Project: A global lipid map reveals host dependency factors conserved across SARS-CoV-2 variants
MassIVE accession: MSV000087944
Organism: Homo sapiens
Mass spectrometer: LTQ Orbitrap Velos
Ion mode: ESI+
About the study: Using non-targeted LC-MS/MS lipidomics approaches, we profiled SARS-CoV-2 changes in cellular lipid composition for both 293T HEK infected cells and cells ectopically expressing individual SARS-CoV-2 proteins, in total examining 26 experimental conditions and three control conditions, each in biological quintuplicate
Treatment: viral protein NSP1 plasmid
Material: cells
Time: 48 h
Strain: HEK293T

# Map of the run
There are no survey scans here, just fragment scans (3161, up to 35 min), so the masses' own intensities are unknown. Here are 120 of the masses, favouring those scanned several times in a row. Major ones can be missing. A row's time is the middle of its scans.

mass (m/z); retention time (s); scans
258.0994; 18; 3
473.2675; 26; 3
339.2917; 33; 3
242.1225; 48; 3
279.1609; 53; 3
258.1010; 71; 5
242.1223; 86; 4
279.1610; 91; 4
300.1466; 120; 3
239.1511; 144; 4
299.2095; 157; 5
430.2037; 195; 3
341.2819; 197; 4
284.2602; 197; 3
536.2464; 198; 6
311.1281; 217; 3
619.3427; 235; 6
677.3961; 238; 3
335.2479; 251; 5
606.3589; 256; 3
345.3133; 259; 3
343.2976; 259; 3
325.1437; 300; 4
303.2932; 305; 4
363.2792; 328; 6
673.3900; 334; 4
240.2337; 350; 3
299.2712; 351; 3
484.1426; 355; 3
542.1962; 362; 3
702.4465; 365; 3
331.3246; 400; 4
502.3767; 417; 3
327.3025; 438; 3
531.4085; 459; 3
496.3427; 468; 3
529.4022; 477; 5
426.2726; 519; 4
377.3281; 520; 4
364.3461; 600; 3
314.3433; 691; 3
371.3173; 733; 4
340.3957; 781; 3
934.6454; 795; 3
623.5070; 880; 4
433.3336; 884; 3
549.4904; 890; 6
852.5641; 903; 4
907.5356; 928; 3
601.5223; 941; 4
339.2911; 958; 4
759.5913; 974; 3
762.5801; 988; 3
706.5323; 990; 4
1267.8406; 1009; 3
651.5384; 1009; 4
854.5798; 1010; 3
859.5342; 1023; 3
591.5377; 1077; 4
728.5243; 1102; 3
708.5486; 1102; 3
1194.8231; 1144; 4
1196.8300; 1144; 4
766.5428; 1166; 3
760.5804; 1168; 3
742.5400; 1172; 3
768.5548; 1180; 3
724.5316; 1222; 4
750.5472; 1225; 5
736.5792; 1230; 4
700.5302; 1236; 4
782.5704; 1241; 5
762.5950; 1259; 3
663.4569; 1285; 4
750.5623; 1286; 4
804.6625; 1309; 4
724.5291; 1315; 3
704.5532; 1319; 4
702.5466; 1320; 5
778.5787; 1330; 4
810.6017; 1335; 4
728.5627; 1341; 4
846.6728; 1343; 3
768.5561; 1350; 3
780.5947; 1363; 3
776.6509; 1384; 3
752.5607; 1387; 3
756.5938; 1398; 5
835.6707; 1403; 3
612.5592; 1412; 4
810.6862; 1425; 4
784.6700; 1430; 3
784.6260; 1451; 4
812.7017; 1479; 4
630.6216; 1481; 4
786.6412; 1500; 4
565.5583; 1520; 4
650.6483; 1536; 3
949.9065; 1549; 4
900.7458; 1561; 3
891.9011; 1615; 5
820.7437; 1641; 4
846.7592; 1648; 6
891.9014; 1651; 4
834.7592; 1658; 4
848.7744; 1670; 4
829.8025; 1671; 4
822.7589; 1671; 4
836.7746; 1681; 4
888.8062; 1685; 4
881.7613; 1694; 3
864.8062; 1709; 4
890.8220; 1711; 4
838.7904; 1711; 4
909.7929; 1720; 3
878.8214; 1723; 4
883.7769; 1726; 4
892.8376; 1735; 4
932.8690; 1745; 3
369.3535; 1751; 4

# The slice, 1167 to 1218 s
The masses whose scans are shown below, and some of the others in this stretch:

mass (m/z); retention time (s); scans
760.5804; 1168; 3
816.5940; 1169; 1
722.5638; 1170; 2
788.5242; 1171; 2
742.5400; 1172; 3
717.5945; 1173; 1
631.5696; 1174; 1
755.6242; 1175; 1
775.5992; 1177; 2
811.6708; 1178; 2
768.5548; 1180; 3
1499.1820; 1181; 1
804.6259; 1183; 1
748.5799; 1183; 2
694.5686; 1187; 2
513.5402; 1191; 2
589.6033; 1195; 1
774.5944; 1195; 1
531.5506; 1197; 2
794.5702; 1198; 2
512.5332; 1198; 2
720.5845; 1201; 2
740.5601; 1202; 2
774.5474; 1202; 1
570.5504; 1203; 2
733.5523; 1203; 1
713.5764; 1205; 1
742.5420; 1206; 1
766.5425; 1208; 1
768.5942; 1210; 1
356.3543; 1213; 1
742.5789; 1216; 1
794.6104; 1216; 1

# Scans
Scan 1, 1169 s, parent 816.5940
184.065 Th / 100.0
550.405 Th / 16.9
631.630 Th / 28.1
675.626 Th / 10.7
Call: Best ion formula, uncertain: C48H83NO7P+. A better scan would help confirm this.
Annotated peaks:
  550.405: C32H57NO4P+

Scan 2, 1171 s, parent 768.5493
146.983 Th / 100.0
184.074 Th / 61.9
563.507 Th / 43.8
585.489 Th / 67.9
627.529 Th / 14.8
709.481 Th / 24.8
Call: Best ion formula, uncertain: C43H77NO8P+. The selected precursor is its M+2 isotope peak.

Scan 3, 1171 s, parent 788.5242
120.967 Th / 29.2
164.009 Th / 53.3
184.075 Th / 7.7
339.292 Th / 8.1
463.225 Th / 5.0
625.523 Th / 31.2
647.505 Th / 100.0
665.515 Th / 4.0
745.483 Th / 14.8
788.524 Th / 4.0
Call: Best ion formula, uncertain: C43H76NNaO8P+. Class: Glycerophospholipids.
Annotated peaks:
  164.009: C2H8NNaO4P+
  339.292: C21H39O3+
  463.225: C23H37NaO6P+
  625.523: C41H69O4+
  745.483: C41H71NaO8P+
  788.524: C43H76NNaO8P+ precursor

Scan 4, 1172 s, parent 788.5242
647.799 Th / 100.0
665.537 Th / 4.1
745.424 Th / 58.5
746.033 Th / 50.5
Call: Best ion formula, uncertain: C43H76NNaO8P+. A better scan would help confirm this. Much of the strong signal is not assigned to this ion.

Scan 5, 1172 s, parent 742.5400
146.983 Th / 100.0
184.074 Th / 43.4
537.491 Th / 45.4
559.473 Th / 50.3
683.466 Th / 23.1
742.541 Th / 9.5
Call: Likely the lipid PC 31:0 (C39H78NO8P, [M+Na]+).
Annotated peaks:
  146.983: C2H5NaO4P+
  537.491: C34H65O4+
  559.473: C34H64NaO4+
  683.466: C36H69NaO8P+
  742.541: C39H78NNaO8P+ precursor

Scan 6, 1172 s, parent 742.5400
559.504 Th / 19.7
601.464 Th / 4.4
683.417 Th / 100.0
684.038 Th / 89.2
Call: Best ion formula, uncertain: C39H78NNaO8P+. A better scan would help confirm this. Much of the strong signal is not assigned to this ion.

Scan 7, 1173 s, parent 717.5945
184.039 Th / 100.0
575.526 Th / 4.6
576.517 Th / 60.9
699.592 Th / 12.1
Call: A weak lead: PE-Cer 38:1;O2, C40H81N2O6P, [M+H]+. A better scan would help confirm this.
Annotated peaks:
  184.039: C4H11NO5P+

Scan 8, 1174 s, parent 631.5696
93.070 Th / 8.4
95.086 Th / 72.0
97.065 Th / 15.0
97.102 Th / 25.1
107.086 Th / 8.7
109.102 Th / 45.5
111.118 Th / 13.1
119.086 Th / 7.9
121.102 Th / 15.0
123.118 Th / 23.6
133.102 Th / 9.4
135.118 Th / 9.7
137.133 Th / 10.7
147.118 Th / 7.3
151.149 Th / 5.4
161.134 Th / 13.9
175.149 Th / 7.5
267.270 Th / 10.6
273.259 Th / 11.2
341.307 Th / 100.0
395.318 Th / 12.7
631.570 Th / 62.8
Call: Ion C41H75O4+, likely [M+H-H2O]+ of C41H76O5; structure open.
Annotated peaks:
  93.070: C7H9+
  95.086: C7H11+
  97.065: C6H9O+
  97.102: C7H13+
  107.086: C8H11+
  109.102: C8H13+
  111.118: C8H15+
  119.086: C9H11+
  121.102: C9H13+
  123.118: C9H15+
  133.102: C10H13+
  135.118: C10H15+
  137.133: C10H17+
  147.118: C11H15+
  151.149: C11H19+
  161.134: C12H17+
  175.149: C13H19+
  267.270: C18H35O+
  273.259: C20H33+
  341.307: C21H41O3+
  395.318: C24H43O4+
  631.570: C41H75O4+ precursor

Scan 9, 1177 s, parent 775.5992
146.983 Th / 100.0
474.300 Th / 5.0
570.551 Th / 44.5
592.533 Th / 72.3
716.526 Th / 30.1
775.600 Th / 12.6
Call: Best ion formula, uncertain: C42H84N2O8P+. A better scan would help confirm this.
Annotated peaks:
  474.300: C24H45NO6P+
  570.551: C35H72NO4+
  592.533: C37H70NO4+
  716.526: C39H75NO8P+
  775.600: C42H84N2O8P+ precursor

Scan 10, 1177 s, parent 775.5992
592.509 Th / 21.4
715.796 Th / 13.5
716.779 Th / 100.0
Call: Best ion formula, uncertain: C42H84N2O8P+. Much of the strong signal is not assigned to this ion.

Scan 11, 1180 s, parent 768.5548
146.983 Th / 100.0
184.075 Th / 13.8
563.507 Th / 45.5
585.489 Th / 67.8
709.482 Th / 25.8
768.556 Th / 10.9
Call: Ion C41H80NNaO8P+, likely [M+Na]+ of C41H80NO8P; structure open.
Annotated peaks:
  146.983: C2H5NaO4P+
  563.507: C36H67O4+
  709.482: C38H71NaO8P+
  768.556: C41H80NNaO8P+ precursor

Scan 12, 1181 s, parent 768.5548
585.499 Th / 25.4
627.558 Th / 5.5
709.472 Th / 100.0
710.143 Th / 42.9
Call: Best ion formula, uncertain: C41H80NNaO8P+. A better scan would help confirm this.

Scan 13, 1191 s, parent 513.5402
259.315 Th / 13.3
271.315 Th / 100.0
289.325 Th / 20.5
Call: Reads as inorganic or metal-containing ion. A better scan would help confirm this.

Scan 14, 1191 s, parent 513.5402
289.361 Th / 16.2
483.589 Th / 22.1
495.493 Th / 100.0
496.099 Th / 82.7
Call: Reads as inorganic or metal-containing ion. A better scan would help confirm this.

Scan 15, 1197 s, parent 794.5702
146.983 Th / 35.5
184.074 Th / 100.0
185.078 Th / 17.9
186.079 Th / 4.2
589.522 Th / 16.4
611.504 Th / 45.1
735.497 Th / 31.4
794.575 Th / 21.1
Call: Best ion formula, uncertain: C43H82NNaO8P+.
Annotated peaks:
  146.983: C2H5NaO4P+
  589.522: C38H69O4+
  735.497: C40H73NaO8P+
  794.575: C43H82NNaO8P+ precursor

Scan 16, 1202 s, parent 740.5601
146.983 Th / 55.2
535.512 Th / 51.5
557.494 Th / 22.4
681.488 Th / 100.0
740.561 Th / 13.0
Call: A weak lead: PC O-32:1, C40H80NO7P, [M+Na]+.
Annotated peaks:
  146.983: C2H5NaO4P+
  535.512: C35H67O3+
  557.494: C35H66NaO3+
  681.488: C37H71NaO7P+
  740.561: C40H80NNaO7P+ precursor

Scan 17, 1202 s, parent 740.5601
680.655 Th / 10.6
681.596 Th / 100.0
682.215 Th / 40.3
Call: Best ion formula, uncertain: C40H80NNaO7P+. A better scan would help confirm this. Much of the strong signal is not assigned to this ion.

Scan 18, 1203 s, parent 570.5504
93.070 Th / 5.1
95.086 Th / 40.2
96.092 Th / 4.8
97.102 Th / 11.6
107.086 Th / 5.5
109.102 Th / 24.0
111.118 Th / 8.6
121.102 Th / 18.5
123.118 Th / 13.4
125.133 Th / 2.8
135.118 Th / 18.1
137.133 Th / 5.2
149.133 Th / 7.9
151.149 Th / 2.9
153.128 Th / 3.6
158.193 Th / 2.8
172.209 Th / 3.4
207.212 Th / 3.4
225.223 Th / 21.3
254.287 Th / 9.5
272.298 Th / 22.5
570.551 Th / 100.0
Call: Small ions: 153.128 C10H17O+, 151.149 C11H19+, 149.133 C11H17+, 137.133 C10H17+, 135.118 C10H15+, 125.133 C9H17+, 123.118 C9H15+, 121.102 C9H13+, 111.118 C8H15+, 109.102 C8H13+, 107.086 C8H11+, 97.102 C7H13+, 95.086 C7H11+, 93.070 C7H9+.

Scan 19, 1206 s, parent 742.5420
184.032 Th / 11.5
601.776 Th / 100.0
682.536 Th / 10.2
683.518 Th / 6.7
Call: Best ion formula, uncertain: C41H77NO8P+. A better scan would help confirm this. Much of the strong signal is not assigned to this ion.

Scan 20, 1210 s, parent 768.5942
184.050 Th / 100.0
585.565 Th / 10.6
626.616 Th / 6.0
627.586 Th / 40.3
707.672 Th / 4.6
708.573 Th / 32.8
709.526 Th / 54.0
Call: Best ion formula, uncertain: C44H83NO7P+. A better scan would help confirm this.
Annotated peaks:
  585.565: C40H73O2+
  627.586: C39H80O3P+
  708.573: C42H79NO5P+

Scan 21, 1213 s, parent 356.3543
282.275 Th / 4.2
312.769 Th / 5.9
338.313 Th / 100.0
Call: Best ion formula, uncertain: C22H46NO2+. Much of the strong signal is not assigned to this ion.

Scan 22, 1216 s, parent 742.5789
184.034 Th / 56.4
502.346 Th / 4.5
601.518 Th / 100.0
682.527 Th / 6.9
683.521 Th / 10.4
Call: Best ion formula, uncertain: C42H81NO7P+. A better scan would help confirm this.

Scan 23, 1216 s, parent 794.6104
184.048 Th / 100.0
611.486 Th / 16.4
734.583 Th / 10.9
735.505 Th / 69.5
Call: Best ion formula, uncertain: C46H85NO7P+.

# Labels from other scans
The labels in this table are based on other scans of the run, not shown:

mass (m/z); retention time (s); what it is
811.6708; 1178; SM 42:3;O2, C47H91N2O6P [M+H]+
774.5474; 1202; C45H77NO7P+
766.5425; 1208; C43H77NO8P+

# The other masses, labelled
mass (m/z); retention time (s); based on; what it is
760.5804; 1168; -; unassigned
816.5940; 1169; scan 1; tentatively C48H83NO7P+
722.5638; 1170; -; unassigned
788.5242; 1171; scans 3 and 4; tentatively C43H76NNaO8P+
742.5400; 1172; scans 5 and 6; likely PC 31:0, C39H78NO8P [M+Na]+
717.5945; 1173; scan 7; tentatively PE-Cer 38:1;O2, C40H81N2O6P [M+H]+
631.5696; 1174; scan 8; probably C41H76O5 [M+H-H2O]+
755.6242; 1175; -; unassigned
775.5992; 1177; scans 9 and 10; tentatively C42H84N2O8P+
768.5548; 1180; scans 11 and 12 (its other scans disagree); probably C41H80NO8P [M+Na]+
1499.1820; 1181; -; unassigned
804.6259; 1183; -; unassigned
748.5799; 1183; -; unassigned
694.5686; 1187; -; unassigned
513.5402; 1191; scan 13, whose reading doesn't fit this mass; unassigned
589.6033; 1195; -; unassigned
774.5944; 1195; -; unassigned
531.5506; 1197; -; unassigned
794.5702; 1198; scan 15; tentatively C43H82NNaO8P+
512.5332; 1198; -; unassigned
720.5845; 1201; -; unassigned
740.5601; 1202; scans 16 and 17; tentatively PC O-32:1, C40H80NO7P [M+Na]+
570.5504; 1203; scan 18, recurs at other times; unassigned (perhaps background, or a peak's tail)
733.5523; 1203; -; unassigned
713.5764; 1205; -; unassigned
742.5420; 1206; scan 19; tentatively C41H77NO8P+ (the spectrum may be mixed)
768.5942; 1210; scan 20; tentatively C44H83NO7P+
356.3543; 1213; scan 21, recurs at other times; tentatively C22H46NO2+ (the spectrum may be mixed) (perhaps background, or a peak's tail)
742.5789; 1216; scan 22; tentatively C42H81NO7P+
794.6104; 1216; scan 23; tentatively C46H85NO7P+